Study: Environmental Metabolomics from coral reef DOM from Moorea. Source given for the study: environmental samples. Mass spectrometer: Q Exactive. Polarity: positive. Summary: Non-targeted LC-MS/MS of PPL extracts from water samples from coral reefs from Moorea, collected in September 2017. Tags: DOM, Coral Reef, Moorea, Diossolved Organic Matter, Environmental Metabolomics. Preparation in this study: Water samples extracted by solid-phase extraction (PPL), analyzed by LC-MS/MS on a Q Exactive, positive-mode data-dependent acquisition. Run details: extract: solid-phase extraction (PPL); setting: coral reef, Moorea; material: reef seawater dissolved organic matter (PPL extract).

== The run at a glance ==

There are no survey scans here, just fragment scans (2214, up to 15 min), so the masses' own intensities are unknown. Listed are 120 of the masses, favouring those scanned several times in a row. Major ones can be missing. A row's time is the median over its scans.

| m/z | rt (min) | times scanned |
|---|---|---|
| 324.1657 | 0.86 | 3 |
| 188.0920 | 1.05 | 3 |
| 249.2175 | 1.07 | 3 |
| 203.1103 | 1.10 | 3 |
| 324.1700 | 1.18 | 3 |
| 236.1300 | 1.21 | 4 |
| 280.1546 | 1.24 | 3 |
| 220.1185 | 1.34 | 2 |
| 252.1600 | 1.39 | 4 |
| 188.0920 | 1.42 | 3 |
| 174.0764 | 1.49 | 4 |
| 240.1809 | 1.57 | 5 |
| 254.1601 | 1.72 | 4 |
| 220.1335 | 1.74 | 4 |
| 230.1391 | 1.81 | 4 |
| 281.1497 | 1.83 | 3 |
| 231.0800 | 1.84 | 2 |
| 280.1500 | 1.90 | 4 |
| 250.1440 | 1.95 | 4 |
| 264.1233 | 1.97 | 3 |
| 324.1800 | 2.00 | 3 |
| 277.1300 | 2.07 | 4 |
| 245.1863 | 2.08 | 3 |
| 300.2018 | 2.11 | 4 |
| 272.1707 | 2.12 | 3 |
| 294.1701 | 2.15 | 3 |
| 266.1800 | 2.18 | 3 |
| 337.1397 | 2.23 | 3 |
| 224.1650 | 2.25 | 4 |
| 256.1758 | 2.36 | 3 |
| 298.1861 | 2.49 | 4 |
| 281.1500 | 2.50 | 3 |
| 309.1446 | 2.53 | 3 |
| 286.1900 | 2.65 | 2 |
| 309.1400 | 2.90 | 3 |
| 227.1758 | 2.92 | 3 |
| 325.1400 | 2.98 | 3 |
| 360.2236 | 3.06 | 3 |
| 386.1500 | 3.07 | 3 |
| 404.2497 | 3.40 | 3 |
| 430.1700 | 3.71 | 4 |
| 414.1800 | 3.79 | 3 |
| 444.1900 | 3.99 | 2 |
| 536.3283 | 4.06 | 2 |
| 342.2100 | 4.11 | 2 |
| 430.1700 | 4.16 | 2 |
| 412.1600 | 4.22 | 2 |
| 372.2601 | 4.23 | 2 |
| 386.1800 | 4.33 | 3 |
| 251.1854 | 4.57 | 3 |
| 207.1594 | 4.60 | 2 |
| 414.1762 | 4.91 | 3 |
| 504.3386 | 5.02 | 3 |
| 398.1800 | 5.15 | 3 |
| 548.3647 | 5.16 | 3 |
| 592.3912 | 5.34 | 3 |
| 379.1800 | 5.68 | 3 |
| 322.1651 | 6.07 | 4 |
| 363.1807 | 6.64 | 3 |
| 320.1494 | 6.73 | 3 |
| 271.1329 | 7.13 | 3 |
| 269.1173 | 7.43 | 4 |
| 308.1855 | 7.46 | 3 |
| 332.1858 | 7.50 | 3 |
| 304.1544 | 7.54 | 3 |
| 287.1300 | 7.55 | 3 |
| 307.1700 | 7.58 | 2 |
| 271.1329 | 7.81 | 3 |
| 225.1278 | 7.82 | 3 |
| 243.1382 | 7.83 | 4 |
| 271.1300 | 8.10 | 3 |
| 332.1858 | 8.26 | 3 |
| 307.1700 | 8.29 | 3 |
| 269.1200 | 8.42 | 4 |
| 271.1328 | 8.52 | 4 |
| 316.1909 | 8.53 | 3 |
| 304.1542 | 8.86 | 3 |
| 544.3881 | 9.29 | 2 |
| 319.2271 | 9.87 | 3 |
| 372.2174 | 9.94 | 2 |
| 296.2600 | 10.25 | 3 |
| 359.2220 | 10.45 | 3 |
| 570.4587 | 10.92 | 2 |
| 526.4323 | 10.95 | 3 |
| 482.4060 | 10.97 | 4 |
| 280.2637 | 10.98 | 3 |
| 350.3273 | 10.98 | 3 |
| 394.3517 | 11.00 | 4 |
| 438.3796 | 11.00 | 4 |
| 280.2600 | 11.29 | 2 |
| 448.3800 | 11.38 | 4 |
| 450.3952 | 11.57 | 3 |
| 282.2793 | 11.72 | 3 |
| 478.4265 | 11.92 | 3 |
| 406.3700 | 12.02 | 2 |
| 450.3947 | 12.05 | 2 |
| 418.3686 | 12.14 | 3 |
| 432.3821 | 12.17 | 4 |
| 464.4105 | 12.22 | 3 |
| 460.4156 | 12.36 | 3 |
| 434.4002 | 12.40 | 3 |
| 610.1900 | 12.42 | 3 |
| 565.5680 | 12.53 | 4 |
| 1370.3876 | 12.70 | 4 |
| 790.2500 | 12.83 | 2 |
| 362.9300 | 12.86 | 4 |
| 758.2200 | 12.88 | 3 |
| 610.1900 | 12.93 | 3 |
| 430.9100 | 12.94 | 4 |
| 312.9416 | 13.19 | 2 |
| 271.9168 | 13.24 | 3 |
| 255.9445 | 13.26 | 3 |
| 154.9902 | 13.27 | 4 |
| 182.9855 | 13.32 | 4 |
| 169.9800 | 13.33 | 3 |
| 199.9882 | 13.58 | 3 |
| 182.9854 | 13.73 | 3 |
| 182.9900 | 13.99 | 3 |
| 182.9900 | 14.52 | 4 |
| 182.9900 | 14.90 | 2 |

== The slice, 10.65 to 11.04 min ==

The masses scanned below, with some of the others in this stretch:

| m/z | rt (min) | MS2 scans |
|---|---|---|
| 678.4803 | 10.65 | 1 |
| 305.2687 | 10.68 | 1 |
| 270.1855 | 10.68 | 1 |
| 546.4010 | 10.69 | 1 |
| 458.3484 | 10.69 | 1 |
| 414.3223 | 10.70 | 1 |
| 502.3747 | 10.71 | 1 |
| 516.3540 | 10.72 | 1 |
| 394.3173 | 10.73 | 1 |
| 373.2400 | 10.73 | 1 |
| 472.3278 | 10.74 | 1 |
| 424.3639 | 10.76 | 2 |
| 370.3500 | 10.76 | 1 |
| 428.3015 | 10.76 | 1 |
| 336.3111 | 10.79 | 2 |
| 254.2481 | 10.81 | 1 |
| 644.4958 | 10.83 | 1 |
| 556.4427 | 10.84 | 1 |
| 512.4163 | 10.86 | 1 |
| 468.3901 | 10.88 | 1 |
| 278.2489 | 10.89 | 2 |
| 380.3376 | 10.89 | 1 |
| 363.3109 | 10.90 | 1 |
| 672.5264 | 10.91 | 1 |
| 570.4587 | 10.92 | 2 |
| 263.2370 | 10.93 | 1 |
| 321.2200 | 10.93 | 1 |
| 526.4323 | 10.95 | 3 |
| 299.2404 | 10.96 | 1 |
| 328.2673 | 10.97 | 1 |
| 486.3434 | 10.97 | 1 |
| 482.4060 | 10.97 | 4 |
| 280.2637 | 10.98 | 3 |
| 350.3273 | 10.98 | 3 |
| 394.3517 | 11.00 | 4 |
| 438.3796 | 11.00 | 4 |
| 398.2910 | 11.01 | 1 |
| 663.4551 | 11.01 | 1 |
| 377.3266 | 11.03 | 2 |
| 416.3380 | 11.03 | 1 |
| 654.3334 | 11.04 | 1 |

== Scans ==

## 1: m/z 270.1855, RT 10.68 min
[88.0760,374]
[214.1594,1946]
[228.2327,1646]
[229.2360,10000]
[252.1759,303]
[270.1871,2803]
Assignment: Composition C18H24NO+; not identified further. A better scan would help confirm this.

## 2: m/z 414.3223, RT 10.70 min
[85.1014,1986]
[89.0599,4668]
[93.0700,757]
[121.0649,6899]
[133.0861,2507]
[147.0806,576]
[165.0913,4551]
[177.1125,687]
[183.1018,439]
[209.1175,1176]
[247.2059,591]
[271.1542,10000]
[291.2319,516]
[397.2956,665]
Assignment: Likely formula C23H40O5 ([M+NH4]+, ion C23H44NO5+). Estimated probability 1.00.
Assigned peaks:
  m/z 85.1014 C6H13+
  m/z 93.0700 C7H9+
  m/z 121.0649 C8H9O+
  m/z 147.0806 C10H11O+
  m/z 165.0913 C10H13O2+
  m/z 183.1018 C10H15O3+
  m/z 209.1175 C12H17O3+
  m/z 271.1542 C14H23O5+
  m/z 397.2956 C23H41O5+

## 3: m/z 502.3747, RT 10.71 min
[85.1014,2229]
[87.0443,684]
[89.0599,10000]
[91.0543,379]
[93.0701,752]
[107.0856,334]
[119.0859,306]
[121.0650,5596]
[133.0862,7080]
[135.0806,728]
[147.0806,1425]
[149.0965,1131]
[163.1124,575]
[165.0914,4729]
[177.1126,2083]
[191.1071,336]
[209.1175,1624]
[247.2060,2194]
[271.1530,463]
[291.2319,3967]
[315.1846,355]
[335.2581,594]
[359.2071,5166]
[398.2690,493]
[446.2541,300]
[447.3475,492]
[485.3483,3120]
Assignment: Likely formula C27H48O7 ([M+NH4]+, ion C27H52NO7+). Estimated probability 1.00. Likely class: Benzene and substituted derivatives.
Assigned peaks:
  m/z 85.1014 C6H13+
  m/z 87.0443 C4H7O2+
  m/z 93.0701 C7H9+
  m/z 121.0650 C8H9O+
  m/z 135.0806 C9H11O+
  m/z 147.0806 C10H11O+
  m/z 149.0965 C10H13O+
  m/z 163.1124 C11H15O+
  m/z 165.0914 C10H13O2+
  m/z 209.1175 C12H17O3+
  m/z 247.2060 C17H27O+
  m/z 359.2071 C18H31O7+
  m/z 485.3483 C27H49O7+
Possible structures for C27H48O7 [M+NH4]+ (probability):
  0.21 CCCCCCC(C)(C)c1ccc(OCCOCCOCCOCCOCCOCCO)cc1
  0.14 CCCCCCCCCc1ccc(OCCOCCOCCOCCOCCOCCO)cc1
  0.65 not listed

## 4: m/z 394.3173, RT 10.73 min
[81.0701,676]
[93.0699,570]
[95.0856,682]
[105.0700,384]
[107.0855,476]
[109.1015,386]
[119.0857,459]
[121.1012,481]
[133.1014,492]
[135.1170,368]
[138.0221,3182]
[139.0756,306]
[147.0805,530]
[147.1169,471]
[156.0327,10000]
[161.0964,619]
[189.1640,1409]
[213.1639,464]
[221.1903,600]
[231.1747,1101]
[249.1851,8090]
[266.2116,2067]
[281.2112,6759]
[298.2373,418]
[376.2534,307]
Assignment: Ion formula probably C20H44NO6+. A better scan would help confirm this.

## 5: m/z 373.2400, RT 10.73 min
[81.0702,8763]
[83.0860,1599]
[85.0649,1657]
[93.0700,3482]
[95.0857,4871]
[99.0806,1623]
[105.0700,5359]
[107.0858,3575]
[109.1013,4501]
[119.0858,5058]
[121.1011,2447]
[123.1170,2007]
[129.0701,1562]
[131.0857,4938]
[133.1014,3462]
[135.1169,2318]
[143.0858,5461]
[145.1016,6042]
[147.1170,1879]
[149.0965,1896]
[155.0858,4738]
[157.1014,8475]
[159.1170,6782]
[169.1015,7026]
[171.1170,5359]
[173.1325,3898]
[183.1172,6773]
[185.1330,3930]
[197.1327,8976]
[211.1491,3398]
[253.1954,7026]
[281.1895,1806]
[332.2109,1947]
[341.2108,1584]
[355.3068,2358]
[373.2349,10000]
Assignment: Ion formula probably C20H37O4S+. This ion alone may not settle the call. Estimated probability 0.67.
Assigned peaks:
  m/z 81.0702 C6H9+
  m/z 83.0860 C6H11+
  m/z 85.0649 C5H9O+
  m/z 93.0700 C7H9+
  m/z 95.0857 C7H11+
  m/z 99.0806 C6H11O+
  m/z 105.0700 C8H9+
  m/z 107.0858 C8H11+
  m/z 109.1013 C8H13+
  m/z 119.0858 C9H11+
  m/z 121.1011 C9H13+
  m/z 123.1170 C9H15+
  m/z 129.0701 C10H9+
  m/z 131.0857 C10H11+
  m/z 133.1014 C10H13+
  m/z 135.1169 C10H15+
  m/z 143.0858 C11H11+
  m/z 145.1016 C11H13+
  m/z 147.1170 C11H15+
  m/z 149.0965 C10H13O+
  m/z 155.0858 C12H11+
  m/z 157.1014 C12H13+
  m/z 159.1170 C12H15+
  m/z 169.1015 C13H13+
  m/z 171.1170 C13H15+
  m/z 173.1325 C13H17+
  m/z 183.1172 C14H15+
  m/z 185.1330 C14H17+
  m/z 197.1327 C15H17+
  m/z 253.1954 C19H25+

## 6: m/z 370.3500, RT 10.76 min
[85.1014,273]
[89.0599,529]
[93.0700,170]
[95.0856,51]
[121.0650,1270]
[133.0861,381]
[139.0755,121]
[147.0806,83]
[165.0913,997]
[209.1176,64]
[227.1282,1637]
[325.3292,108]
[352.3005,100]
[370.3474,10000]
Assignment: By mass alone: 165.0913 C10H13O2+, 133.0861 C6H13O3+, 121.0650 C8H9O+, 93.0700 C7H9+, 89.0599 C4H9O2+, 85.1014 C6H13+. Possible markers: 133.0861 (polyethylene glycol unit), 89.0599 (polyethylene glycol unit). No confident formula. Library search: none.

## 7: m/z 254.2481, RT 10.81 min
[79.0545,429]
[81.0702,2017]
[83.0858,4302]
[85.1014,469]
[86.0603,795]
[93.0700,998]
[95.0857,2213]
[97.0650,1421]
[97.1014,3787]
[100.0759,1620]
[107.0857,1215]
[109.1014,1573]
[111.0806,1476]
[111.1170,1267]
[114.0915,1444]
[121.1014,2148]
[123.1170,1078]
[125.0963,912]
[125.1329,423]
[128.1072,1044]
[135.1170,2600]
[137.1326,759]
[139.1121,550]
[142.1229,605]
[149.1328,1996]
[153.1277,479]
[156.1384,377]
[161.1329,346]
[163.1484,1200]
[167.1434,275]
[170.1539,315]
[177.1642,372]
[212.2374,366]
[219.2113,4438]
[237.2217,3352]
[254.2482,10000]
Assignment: Likely formula C16H31NO ([M+H]+, ion C16H32NO+). Estimated probability 0.74. Likely class: Fatty Acyls.
Assigned peaks:
  m/z 79.0545 C6H7+
  m/z 81.0702 C6H9+
  m/z 83.0858 C6H11+
  m/z 85.1014 C6H13+
  m/z 86.0603 C4H8NO+
  m/z 93.0700 C7H9+
  m/z 95.0857 C7H11+
  m/z 97.0650 C6H9O+
  m/z 97.1014 C7H13+
  m/z 100.0759 C5H10NO+
  m/z 107.0857 C8H11+
  m/z 109.1014 C8H13+
  m/z 111.0806 C7H11O+
  m/z 111.1170 C8H15+
  m/z 114.0915 C6H12NO+
  m/z 121.1014 C9H13+
  m/z 123.1170 C9H15+
  m/z 125.0963 C8H13O+
  m/z 125.1329 C9H17+
  m/z 128.1072 C7H14NO+
  m/z 135.1170 C10H15+
  m/z 137.1326 C10H17+
  m/z 139.1121 C9H15O+
  m/z 142.1229 C8H16NO+
  m/z 153.1277 C10H17O+
  m/z 156.1384 C9H18NO+
  m/z 167.1434 C11H19O+
  m/z 170.1539 C10H20NO+
  m/z 177.1642 C13H21+
  m/z 212.2374 C14H30N+
  m/z 219.2113 C16H27+
  m/z 237.2217 C16H29O+
  m/z 254.2482 precursor

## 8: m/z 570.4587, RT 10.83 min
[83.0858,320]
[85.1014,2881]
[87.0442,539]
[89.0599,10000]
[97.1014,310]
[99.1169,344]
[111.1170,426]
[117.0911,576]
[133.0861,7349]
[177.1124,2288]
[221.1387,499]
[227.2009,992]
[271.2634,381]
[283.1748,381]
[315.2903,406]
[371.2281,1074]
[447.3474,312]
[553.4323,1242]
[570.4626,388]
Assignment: Likely formula C29H60O9 ([M+NH4]+, ion C29H64NO9+). Estimated probability 0.97. Likely class: Organooxygen compounds.
Assigned peaks:
  m/z 85.1014 C6H13+
  m/z 87.0442 C4H7O2+
  m/z 89.0599 C4H9O2+
  m/z 111.1170 C8H15+
  m/z 117.0911 C6H13O2+
  m/z 133.0861 C6H13O3+
  m/z 177.1124 C8H17O4+
  m/z 221.1387 C10H21O5+
  m/z 227.2009 C14H27O2+
  m/z 371.2281 C16H35O9+
  m/z 553.4323 C29H61O9+
  m/z 570.4626 precursor
Possible structures for C29H60O9 [M+NH4]+ (probability):
  0.24 CCCCCCCCCCCCCOCCOCCOCCOCCOCCOCCOCCOCCO
  0.04 CCCCCCCCCCCCOCCOCCOCCOCCOCCOCCOCCOCCOC
  0.03 CC(C)CCCCCCCCCCOCCOCCOCCOCCOCCOCCOCCOCCO
  0.69 not listed

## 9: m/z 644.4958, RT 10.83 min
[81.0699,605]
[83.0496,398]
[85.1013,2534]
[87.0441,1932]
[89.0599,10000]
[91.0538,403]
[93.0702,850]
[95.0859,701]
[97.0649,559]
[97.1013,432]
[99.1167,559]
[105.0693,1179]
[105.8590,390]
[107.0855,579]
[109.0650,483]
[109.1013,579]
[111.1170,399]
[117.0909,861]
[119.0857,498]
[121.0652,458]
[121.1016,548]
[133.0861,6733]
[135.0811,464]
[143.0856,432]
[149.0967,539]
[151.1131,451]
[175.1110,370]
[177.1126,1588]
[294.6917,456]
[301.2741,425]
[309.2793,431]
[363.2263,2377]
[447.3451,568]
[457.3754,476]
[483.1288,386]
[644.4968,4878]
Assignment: Tentatively CCCCCCCCCCCCOCCOCCOCCOCCOCCOCCOCCOCCOCCOCCO or a related isomer (C32H66O11, [M+NH4]+). Estimated probability 0.61. Likely class: Organooxygen compounds.
Assigned peaks:
  m/z 81.0699 C6H9+
  m/z 85.1013 C6H13+
  m/z 87.0441 C4H7O2+
  m/z 89.0599 C4H9O2+
  m/z 91.0538 C7H7+
  m/z 93.0702 C7H9+
  m/z 95.0859 C7H11+
  m/z 97.0649 C6H9O+
  m/z 97.1013 C7H13+
  m/z 99.1167 C7H15+
  m/z 105.0693 C8H9+
  m/z 107.0855 C8H11+
  m/z 109.0650 C7H9O+
  m/z 109.1013 C8H13+
  m/z 117.0909 C6H13O2+
  m/z 119.0857 C9H11+
  m/z 121.0652 C8H9O+
  m/z 121.1016 C9H13+
  m/z 133.0861 C6H13O3+
  m/z 135.0811 C9H11O+
  m/z 143.0856 C11H11+
  m/z 149.0967 C10H13O+
  m/z 177.1126 C8H17O4+
  m/z 301.2741 C18H37O3+
  m/z 309.2793 C20H37O2+
  m/z 644.4968 precursor

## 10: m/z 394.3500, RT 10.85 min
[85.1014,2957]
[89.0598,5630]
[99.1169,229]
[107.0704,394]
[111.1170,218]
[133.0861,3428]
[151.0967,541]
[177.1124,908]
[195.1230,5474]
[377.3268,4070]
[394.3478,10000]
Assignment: By mass alone: 151.0967 C6H15O4+, 133.0861 C6H13O3+, 107.0704 C4H11O3+, 89.0598 C4H9O2+, 85.1014 C6H13+. Possible markers: 133.0861 (polyethylene glycol unit), 89.0598 (polyethylene glycol unit). No confident formula. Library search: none.

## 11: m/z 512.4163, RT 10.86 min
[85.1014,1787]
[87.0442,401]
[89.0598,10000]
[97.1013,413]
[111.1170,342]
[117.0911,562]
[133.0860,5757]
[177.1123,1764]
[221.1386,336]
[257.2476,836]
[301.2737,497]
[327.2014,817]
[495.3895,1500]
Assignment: [M+NH4]+ of C26H54O8; probably Dodecylheptaglycol, CCCCCCCCCCCCOCCOCCOCCOCCOCCOCCOCCO or a near isomer. Estimated probability 0.70. Likely class: Organooxygen compounds.
Assigned peaks:
  m/z 85.1014 C6H13+
  m/z 87.0442 C4H7O2+
  m/z 89.0598 C4H9O2+
  m/z 97.1013 C7H13+
  m/z 117.0911 C6H13O2+
  m/z 133.0860 C6H13O3+
  m/z 177.1123 C8H17O4+
  m/z 257.2476 C16H33O2+
  m/z 327.2014 C14H31O8+
  m/z 495.3895 C26H55O8+

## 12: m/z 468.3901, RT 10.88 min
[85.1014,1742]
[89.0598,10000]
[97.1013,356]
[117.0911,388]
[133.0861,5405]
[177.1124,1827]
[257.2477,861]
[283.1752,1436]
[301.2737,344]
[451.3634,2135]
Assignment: Likely formula C24H50O7 ([M+NH4]+, ion C24H54NO7+). Estimated probability 0.82. Likely class: Organooxygen compounds.
Assigned peaks:
  m/z 85.1014 C6H13+
  m/z 257.2477 C16H33O2+
  m/z 283.1752 C12H27O7+
  m/z 451.3634 C24H51O7+
Possible structures for C24H50O7 [M+NH4]+ (probability):
  0.38 Hexaethylene glycol monododecyl ether, CCCCCCCCCCCCOCCOCCOCCOCCOCCOCCO
  0.05 CCCCCCCCCCC(C)OCCOCCOCCOCCOCCOCCO (in silico)
  0.57 not listed

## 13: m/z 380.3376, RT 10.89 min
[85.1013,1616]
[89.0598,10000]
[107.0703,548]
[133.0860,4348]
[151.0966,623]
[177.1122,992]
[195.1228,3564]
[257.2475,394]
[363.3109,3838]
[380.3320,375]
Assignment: [M+NH4]+ of C20H42O5; probably 3,6,9,12-Tetraoxatetracosan-1-ol, CCCCCCCCCCCCOCCOCCOCCOCCO or a near isomer. Estimated probability 0.83. Likely class: Organooxygen compounds.
Assigned peaks:
  m/z 85.1013 C6H13+
  m/z 107.0703 C4H11O3+
  m/z 151.0966 C6H15O4+
  m/z 195.1228 C8H19O5+
  m/z 363.3109 C20H43O5+

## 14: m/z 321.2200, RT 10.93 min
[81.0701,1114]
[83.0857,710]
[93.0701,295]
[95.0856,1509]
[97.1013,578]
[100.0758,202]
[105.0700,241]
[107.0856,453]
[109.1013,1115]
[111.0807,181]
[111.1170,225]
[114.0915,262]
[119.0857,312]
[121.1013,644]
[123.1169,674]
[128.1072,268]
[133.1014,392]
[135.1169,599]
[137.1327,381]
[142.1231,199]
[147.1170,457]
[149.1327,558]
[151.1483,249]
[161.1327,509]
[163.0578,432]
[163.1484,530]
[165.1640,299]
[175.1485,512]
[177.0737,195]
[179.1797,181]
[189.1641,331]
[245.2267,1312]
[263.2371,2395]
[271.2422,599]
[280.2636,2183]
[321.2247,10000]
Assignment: By mass alone: 165.1640 C12H21+, 163.1484 C12H19+, 161.1327 C12H17+, 151.1483 C11H19+, 149.1327 C11H17+, 147.1170 C11H15+, 142.1231 C8H16NO+, 137.1327 C10H17+, 135.1169 C10H15+, 133.1014 C10H13+, 128.1072 C7H14NO+, 123.1169 C9H15+, 121.1013 C9H13+, 119.0857 C9H11+, 114.0915 C6H12NO+, 111.1170 C8H15+, 111.0807 C7H11O+, 109.1013 C8H13+, 107.0856 C8H11+, 105.0700 C8H9+, 100.0758 C5H10NO+, 97.1013 C7H13+, 95.0856 C7H11+, 93.0701 C7H9+, 83.0857 C6H11+, 81.0701 C6H9+. No confident formula. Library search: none.

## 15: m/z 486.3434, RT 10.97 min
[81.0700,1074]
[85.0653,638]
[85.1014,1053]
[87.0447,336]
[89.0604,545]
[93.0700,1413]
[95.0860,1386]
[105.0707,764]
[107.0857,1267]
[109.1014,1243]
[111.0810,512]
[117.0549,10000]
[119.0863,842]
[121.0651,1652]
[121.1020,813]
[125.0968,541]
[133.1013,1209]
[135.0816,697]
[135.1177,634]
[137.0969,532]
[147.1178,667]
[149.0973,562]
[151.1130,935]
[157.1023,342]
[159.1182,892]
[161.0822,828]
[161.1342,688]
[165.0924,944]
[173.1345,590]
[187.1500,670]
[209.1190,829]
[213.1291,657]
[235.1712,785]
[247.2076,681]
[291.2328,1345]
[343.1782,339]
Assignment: Tentatively CCCCCCCCCc1ccc(OCCOCCOCCOCCOCC(=O)OC)cc1 or a related isomer (C26H44O7, [M+NH4]+). Estimated probability 0.51.
Assigned peaks:
  m/z 81.0700 C6H9+
  m/z 85.0653 C5H9O+
  m/z 85.1014 C6H13+
  m/z 93.0700 C7H9+
  m/z 95.0860 C7H11+
  m/z 105.0707 C8H9+
  m/z 107.0857 C8H11+
  m/z 109.1014 C8H13+
  m/z 111.0810 C7H11O+
  m/z 117.0549 C5H9O3+
  m/z 119.0863 C9H11+
  m/z 121.0651 C8H9O+
  m/z 121.1020 C9H13+
  m/z 125.0968 C8H13O+
  m/z 133.1013 C10H13+
  m/z 135.0816 C9H11O+
  m/z 135.1177 C10H15+
  m/z 137.0969 C9H13O+
  m/z 147.1178 C11H15+
  m/z 149.0973 C10H13O+
  m/z 291.2328 C19H31O2+

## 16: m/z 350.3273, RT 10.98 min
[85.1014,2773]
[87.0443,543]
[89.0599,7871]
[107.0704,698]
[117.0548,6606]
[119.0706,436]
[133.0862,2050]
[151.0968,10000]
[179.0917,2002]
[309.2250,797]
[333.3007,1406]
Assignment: Likely formula C19H40O4 ([M+NH4]+, ion C19H44NO4+). Estimated probability 0.99. Likely class: Organooxygen compounds.
Assigned peaks:
  m/z 85.1014 C6H13+
  m/z 87.0443 C4H7O2+
  m/z 107.0704 C4H11O3+
  m/z 117.0548 C5H9O3+
  m/z 119.0706 C5H11O3+
  m/z 151.0968 C6H15O4+
  m/z 333.3007 C19H41O4+
Possible structures for C19H40O4 [M+NH4]+ (probability):
  0.48 2-[2-(2-tridecoxyethoxy)ethoxy]ethanol, CCCCCCCCCCCCCOCCOCCOCCO
  0.52 not listed

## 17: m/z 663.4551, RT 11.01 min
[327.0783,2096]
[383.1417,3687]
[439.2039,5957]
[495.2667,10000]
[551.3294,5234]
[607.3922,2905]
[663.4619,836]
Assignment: C42H63O4P, seen as [M+H]+. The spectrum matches Tris(2,4-di-tert-butylphenyl)phosphate, CC(C)(C)c1ccc(OP(=O)(Oc2ccc(C(C)(C)C)cc2C(C)(C)C)Oc2ccc(C(C)(C)C)cc2C(C)(C)C)c(C(C)(C)C)c1 (MSI level 2). Stereochemistry is not determined. Belongs to Organic acids and derivatives > Organic phosphoric acids and derivatives.
Assigned peaks:
  m/z 383.1417 C22H24O4P+
  m/z 439.2039 C26H32O4P+
  m/z 495.2667 C30H40O4P+
  m/z 551.3294 C34H48O4P+
  m/z 607.3922 C38H56O4P+
  m/z 663.4619 precursor

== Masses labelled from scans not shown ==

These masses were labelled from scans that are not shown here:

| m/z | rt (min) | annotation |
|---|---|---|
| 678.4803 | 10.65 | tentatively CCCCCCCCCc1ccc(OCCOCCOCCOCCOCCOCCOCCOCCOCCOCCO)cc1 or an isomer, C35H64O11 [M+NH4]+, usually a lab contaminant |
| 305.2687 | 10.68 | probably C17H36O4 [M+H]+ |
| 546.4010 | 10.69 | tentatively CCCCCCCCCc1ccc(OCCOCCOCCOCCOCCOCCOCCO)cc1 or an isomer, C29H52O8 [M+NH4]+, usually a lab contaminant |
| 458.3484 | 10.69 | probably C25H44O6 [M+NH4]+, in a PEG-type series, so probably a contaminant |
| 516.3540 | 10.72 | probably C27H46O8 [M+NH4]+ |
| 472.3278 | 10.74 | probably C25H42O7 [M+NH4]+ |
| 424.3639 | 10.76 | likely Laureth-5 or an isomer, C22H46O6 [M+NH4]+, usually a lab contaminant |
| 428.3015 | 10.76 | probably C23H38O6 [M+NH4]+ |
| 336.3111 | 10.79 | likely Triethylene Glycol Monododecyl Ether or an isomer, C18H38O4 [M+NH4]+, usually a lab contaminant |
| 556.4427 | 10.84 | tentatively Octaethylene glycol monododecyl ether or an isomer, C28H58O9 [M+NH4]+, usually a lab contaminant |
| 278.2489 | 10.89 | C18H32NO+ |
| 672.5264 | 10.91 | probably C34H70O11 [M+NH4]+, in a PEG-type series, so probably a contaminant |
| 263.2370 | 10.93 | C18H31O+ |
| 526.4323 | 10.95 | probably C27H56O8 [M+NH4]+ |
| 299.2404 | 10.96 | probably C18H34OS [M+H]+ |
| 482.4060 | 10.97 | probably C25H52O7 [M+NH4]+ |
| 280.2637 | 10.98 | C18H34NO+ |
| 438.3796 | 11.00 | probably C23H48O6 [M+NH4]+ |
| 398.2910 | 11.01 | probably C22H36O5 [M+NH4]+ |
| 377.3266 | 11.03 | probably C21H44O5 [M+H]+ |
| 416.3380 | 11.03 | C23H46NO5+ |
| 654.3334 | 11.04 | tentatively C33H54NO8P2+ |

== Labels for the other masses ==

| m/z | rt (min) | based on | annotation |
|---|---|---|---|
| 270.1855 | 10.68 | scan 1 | probably C18H24NO+ |
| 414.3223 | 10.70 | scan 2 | probably C23H40O5 [M+NH4]+, in a PEG-type series, so probably a contaminant |
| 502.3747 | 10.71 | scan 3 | probably C27H48O7 [M+NH4]+, in a PEG-type series, so probably a contaminant |
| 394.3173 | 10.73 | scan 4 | tentatively C20H44NO6+ |
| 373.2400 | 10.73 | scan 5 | tentatively C20H37O4S+ |
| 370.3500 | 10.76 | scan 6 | unknown |
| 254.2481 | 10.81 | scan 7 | probably C16H31NO [M+H]+ |
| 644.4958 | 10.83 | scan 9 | tentatively CCCCCCCCCCCCOCCOCCOCCOCCOCCOCCOCCOCCOCCOCCO or an isomer, C32H66O11 [M+NH4]+, usually a lab contaminant |
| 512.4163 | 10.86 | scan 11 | likely Dodecylheptaglycol or an isomer, C26H54O8 [M+NH4]+, usually a lab contaminant |
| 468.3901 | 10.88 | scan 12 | probably C24H50O7 [M+NH4]+, in a PEG-type series, so probably a contaminant |
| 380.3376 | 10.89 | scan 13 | likely 3,6,9,12-Tetraoxatetracosan-1-ol or an isomer, C20H42O5 [M+NH4]+, usually a lab contaminant |
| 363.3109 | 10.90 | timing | probably [M+H]+ of the molecule that gives 380.3376 (likely 3,6,9,12-Tetraoxatetracosan-1-ol or an isomer), usually a lab contaminant |
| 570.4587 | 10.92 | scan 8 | probably C29H60O9 [M+NH4]+ |
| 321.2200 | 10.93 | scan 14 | unknown |
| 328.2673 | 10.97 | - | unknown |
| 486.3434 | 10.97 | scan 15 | tentatively CCCCCCCCCc1ccc(OCCOCCOCCOCCOCC(=O)OC)cc1 or an isomer, C26H44O7 [M+NH4]+, usually a lab contaminant |
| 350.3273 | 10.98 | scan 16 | probably C19H40O4 [M+NH4]+ |
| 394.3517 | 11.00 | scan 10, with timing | probably [M+NH4]+ of the molecule that gives 377.3266 (C21H44O5) |
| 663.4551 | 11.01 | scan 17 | putatively Tris(2,4-di-tert-butylphenyl)phosphate, C42H63O4P [M+H]+, usually a lab contaminant |

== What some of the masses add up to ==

- At 10.89 min, 2 masses probably come from one molecule, likely 3,6,9,12-Tetraoxatetracosan-1-ol or an isomer (C20H42O5), usually a lab contaminant: 380.3376 [M+NH4]+ and 363.3109 [M+H]+.
- At 11.03 min, 2 masses probably come from one molecule, C21H44O5: 377.3266 [M+H]+ and 394.3517 [M+NH4]+.